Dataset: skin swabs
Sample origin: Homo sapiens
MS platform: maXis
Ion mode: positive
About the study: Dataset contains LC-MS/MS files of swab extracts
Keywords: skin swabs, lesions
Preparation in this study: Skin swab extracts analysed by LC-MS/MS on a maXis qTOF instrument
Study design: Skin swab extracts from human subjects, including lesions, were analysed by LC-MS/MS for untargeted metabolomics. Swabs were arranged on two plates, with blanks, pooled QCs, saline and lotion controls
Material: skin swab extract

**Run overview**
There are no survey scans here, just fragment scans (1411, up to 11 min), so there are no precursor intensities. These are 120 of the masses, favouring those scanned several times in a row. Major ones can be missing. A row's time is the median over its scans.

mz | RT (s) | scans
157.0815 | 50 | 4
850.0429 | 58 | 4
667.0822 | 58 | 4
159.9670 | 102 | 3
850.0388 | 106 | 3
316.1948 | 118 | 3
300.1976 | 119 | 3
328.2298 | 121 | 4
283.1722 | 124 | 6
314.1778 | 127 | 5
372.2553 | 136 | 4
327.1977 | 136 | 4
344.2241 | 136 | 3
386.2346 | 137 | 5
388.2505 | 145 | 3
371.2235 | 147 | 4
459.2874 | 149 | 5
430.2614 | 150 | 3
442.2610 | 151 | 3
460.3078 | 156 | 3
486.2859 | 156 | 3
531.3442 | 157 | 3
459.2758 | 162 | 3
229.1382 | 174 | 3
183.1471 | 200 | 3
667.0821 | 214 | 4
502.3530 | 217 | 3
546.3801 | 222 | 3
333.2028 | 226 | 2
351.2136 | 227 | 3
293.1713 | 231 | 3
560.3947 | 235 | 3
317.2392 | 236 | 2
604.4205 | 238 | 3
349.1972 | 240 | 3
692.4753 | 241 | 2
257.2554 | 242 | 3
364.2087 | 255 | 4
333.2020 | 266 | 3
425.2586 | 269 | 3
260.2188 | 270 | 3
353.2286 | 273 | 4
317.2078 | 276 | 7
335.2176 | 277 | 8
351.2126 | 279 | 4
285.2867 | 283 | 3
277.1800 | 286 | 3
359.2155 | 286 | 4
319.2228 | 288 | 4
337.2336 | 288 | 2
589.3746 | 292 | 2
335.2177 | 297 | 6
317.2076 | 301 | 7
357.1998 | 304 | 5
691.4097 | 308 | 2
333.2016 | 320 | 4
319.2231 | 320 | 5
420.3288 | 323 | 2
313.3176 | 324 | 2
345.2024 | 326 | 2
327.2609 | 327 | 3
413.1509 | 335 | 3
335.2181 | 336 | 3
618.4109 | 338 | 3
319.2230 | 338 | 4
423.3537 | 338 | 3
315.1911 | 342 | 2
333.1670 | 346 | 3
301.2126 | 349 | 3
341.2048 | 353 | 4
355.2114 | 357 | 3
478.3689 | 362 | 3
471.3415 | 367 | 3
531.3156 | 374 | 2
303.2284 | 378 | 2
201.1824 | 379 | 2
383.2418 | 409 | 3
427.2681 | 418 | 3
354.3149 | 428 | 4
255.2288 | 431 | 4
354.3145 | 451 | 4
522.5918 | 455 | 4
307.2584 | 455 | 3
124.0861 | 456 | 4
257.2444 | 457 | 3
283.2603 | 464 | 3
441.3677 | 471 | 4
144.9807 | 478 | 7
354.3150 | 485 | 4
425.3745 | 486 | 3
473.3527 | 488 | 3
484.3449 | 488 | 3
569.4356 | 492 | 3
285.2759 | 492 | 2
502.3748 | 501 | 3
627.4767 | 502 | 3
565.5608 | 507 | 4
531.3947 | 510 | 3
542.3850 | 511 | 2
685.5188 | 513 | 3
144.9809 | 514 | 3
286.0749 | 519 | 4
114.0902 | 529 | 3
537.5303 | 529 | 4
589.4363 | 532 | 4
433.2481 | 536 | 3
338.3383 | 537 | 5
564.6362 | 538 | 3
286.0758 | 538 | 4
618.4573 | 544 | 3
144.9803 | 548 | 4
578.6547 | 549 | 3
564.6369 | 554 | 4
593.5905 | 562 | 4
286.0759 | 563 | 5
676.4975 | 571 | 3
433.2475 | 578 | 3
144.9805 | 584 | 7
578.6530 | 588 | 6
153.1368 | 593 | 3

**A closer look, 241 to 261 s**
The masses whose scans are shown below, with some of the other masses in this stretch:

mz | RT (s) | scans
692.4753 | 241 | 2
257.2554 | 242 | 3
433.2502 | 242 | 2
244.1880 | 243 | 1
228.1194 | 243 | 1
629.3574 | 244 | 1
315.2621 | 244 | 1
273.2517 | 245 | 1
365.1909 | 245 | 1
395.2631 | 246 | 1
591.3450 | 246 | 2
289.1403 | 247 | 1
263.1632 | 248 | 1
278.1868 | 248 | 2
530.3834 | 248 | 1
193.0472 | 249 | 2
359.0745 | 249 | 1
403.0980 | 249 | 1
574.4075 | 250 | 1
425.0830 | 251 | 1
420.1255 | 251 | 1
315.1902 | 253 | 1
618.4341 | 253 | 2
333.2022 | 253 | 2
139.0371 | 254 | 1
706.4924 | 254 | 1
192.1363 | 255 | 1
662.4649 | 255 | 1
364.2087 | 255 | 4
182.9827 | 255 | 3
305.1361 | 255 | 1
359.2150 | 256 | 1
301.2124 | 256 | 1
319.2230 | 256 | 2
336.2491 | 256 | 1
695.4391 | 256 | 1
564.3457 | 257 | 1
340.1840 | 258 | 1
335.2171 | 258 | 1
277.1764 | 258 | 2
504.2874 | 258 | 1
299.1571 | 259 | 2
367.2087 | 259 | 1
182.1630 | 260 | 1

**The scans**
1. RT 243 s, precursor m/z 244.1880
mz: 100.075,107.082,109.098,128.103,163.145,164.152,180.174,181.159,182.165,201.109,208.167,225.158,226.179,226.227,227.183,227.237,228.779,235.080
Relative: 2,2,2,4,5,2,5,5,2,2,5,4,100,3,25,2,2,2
Likely formula C13H25NO3 ([M+H]+, ion C13H26NO3+). This scan alone may not settle the call. (p = 0.81).
Peaks:
  m/z 180.174 C12H22N+ (loss of CH2O2 + H2O)
  m/z 181.159 C12H21O+ (loss of CH5NO2)
  m/z 208.167 C13H22NO+ (loss of 2 H2O)
  m/z 226.179 C13H24NO2+ (loss of H2O)
Candidates for C13H25NO3 [M+H]+, with the chance of each:
  N-Undecanoylglycine, CCCCCCCCCCC(=O)NCC(=O)O (0.18)
  not listed (0.82)

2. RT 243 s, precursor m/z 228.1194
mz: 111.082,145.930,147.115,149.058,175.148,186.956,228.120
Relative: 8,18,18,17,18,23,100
The ion is C9H19NNaO4+. This ion alone may not settle the call.

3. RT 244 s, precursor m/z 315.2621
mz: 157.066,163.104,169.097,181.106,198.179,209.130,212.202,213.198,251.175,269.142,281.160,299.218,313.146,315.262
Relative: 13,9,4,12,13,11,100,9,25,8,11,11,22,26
The ion is C17H35N2O3+. This scan alone may not settle the call.

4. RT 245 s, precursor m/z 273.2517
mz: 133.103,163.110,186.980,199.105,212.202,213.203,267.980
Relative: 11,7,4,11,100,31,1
Tentative composition C15H33N2O2+. This scan alone may not settle the call. (p = 0.78).
Peaks:
  m/z 212.202 C13H26NO+ (loss of C2H7NO)

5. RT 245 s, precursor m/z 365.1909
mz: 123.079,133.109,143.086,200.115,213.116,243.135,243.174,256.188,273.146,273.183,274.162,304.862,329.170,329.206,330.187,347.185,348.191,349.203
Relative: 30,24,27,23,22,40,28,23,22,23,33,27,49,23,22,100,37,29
Tentative composition C20H29O6+. This scan alone may not settle the call.

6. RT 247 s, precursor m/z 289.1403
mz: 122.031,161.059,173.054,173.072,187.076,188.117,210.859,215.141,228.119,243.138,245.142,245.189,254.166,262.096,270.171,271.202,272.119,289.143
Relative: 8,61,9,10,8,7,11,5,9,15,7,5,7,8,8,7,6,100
The ion is C17H21O4+. This scan alone may not settle the call.

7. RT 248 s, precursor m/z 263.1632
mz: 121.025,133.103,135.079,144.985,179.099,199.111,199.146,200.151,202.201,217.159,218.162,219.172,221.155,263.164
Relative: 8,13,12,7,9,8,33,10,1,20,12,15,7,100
Tentative composition C16H23O3+. (p = 0.80).
Peaks:
  m/z 135.079 C9H11O+
  m/z 199.111 C14H15O+
  m/z 199.146 C15H19+ (loss of CH2O2 + H2O)
  m/z 217.159 C15H21O+ (loss of CH2O2)
  m/z 219.172 C15H23O+ (loss of CO2)
  m/z 221.155 C14H21O2+ (loss of C2H2O)
  m/z 263.164 C16H23O3+ (precursor)

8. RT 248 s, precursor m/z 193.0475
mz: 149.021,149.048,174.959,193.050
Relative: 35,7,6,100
Tentative composition C10H9O4+. This scan alone may not settle the call.

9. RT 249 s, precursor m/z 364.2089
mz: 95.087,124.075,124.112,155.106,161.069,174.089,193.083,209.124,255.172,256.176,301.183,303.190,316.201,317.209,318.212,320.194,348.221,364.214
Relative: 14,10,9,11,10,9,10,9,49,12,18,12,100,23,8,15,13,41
Tentative composition C20H30NO5+. This scan alone may not settle the call.

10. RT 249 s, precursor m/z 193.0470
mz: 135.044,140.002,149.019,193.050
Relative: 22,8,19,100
Tentative composition C10H9O4+. This scan alone may not settle the call.

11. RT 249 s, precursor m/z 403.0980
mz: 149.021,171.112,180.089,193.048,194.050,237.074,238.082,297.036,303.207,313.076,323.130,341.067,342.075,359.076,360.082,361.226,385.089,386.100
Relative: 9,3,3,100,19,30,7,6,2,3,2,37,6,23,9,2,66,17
Likely formula C20H18O9 ([M+H]+, ion C20H19O9+). This scan alone may not settle the call. (p = 0.83).
Peaks:
  m/z 149.021 C8H5O3+
  m/z 193.048 C10H9O4+
  m/z 237.074 C12H13O5+
  m/z 297.036 C16H9O6+
  m/z 341.067 C18H13O7+ (loss of C2H6O2)
  m/z 359.076 C18H15O8+ (loss of C2H4O)
  m/z 385.089 C20H17O8+ (loss of H2O)
Candidates for C20H18O9 [M+H]+, with the chance of each:
  O=C(O)c1ccc(C(=O)OCCOC(=O)c2ccc(C(=O)OCCO)cc2)cc1 (0.45)
  O=C(O)c1ccc(C(=O)OCCOCCOC(=O)c2ccc(C(=O)O)cc2)cc1 (0.03)
  not listed (0.52)

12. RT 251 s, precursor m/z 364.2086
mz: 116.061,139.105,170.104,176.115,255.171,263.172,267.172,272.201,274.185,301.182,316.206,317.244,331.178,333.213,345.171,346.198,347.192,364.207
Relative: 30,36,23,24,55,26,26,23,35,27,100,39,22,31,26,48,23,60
Tentative composition C20H30NO5+. This scan alone may not settle the call.

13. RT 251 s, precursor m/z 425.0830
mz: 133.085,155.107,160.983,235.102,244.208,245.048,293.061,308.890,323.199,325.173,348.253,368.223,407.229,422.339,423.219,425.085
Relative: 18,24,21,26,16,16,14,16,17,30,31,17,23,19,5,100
Appears at about the same time as scan 11, and together they fit one molecule, C20H18O9, as [M+H]+ there and [M+Na]+ here. So this ion is probably C20H18NaO9+.

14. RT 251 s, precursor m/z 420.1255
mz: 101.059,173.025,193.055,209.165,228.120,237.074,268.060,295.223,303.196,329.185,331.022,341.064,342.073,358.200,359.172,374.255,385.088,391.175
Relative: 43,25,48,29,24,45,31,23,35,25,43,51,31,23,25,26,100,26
The ion is C20H22NO9+. This scan alone may not settle the call.

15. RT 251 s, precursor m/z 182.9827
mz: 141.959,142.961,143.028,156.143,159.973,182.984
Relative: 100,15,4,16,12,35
Reads as inorganic or metal-containing ion. (p = 0.80)

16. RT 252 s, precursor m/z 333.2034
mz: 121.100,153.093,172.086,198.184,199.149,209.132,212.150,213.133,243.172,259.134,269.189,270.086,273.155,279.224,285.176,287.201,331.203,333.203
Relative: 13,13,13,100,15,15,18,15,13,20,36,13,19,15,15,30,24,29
The ion is C20H29O4+. This scan alone may not settle the call.

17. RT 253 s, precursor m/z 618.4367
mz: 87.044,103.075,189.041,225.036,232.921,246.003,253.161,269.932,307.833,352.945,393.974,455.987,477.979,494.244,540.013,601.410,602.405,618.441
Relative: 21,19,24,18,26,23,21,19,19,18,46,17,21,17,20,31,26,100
Precursor loses NH3 to 601.410. Small ions: 87.044 C4H7O2+. No confident formula. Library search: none.

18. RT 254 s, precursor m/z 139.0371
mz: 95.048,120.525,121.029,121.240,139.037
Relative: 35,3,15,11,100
Likely formula C7H6O3 ([M+H]+, ion C7H7O3+). (p = 0.97).
Peaks:
  m/z 95.048 C6H7O+ (loss of CO2)
  m/z 121.029 C7H5O2+ (loss of H2O)
  m/z 139.037 C7H7O3+ (precursor)

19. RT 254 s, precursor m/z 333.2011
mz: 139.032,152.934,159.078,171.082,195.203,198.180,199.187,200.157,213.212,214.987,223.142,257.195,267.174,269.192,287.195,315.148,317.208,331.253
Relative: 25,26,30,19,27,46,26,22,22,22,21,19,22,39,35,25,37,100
Precursor loses CH2O2 to 287.195. No confident formula. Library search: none.

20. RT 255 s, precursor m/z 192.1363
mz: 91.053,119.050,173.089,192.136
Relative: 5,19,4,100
Tentative composition C12H18NO+. (p = 0.54).
Peaks:
  m/z 91.053 C7H7+
  m/z 119.050 C8H7O+ (loss of C4H11N)
  m/z 192.136 C12H18NO+ (precursor)

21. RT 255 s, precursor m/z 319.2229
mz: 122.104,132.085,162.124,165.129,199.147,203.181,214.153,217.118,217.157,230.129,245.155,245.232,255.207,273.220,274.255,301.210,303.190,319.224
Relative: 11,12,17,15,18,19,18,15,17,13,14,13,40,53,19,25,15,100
The ion is C20H31O3+. This scan alone may not settle the call.

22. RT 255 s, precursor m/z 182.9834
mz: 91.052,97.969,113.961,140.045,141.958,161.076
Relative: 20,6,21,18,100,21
Reads as inorganic or metal-containing ion. This scan alone may not settle the call. (p = 0.74)

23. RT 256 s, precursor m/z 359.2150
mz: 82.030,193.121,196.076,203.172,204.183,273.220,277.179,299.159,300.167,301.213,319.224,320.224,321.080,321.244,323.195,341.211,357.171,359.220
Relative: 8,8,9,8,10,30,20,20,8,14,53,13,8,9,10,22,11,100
Tentative composition C20H32NaO4+. This scan alone may not settle the call. (p = 0.69).
Peaks:
  m/z 299.159 C17H24NaO3+ (loss of C3H8O)
  m/z 341.211 C20H30NaO3+ (loss of H2O)
  m/z 359.220 C20H32NaO4+ (precursor)

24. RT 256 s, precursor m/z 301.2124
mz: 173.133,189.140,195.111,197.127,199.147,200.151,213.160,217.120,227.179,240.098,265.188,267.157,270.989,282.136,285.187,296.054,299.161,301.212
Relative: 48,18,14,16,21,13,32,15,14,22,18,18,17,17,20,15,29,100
Tentative composition C20H29O2+. This scan alone may not settle the call.

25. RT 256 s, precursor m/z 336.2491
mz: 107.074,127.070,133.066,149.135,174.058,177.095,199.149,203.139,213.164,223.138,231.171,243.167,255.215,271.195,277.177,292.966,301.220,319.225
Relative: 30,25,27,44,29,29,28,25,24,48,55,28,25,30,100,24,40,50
Tentative composition C20H34NO3+. This scan alone may not settle the call. Some main peaks are unassigned, so the spectrum may be mixed.

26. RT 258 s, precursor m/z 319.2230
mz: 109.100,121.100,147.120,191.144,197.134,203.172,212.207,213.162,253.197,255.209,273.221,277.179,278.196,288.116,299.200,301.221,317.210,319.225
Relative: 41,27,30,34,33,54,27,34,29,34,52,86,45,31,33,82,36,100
The ion is C20H31O3+. This scan alone may not settle the call.

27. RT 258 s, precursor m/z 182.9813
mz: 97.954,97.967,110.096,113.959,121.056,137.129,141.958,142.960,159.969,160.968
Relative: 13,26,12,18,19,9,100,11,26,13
Reads as inorganic or metal-containing ion. (p = 0.80)

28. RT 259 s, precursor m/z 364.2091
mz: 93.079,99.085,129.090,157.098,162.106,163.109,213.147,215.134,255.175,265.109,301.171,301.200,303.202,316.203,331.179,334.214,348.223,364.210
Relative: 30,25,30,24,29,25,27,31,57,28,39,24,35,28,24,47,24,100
Precursor loses CH4S to 316.203. No confident formula. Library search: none.

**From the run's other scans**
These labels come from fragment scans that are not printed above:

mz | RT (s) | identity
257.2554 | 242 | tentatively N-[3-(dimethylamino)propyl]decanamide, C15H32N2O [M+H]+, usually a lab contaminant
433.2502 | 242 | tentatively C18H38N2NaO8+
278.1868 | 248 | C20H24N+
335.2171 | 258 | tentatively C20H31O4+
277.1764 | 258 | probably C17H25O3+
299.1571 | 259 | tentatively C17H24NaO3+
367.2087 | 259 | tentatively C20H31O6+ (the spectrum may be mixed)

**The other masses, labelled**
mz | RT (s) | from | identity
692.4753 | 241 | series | probably an ethoxylated polymer, one of a series with steps of C2H4O
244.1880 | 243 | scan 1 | probably C13H25NO3 [M+H]+
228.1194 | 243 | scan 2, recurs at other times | probably C9H19NNaO4+ (perhaps background, or a peak's tail)
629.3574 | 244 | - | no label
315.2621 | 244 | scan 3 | probably C17H35N2O3+
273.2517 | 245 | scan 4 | tentatively C15H33N2O2+
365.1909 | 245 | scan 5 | tentatively C20H29O6+
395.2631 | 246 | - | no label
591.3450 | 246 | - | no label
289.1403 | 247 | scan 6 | probably C17H21O4+
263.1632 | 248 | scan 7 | tentatively C16H23O3+
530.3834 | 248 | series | probably an ethoxylated polymer, one of a series with steps of C2H4O
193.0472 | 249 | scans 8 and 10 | tentatively C10H9O4+
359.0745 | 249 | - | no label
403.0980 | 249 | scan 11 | probably C20H18O9 [M+H]+
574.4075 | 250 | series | probably an ethoxylated polymer, one of a series with steps of C2H4O
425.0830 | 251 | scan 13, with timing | probably [M+Na]+ of the molecule that gives 403.0980 (C20H18O9)
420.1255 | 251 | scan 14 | probably C20H22NO9+
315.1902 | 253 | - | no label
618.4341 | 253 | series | probably an ethoxylated polymer, one of a series with steps of C2H4O
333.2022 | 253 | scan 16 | probably C20H29O4+
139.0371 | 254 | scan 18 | probably C7H6O3 [M+H]+
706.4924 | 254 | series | probably an ethoxylated polymer, one of a series with steps of C2H4O
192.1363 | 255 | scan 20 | tentatively C12H18NO+
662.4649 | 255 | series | probably an ethoxylated polymer, one of a series with steps of C2H4O
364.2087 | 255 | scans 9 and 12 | tentatively C20H30NO5+
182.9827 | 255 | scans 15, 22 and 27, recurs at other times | probably an inorganic or metal-containing ion (perhaps background, or a peak's tail)
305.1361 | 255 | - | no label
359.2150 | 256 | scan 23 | tentatively C20H32NaO4+
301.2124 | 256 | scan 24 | tentatively C20H29O2+
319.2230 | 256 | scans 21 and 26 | probably C20H31O3+
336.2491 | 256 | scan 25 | tentatively C20H34NO3+ (the spectrum may be mixed)
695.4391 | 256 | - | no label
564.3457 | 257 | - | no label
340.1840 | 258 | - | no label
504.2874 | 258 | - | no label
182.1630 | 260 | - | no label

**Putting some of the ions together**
- At 249 s, 2 masses probably come from one molecule, C20H18O9: 403.0980 [M+H]+ and 425.0830 [M+Na]+.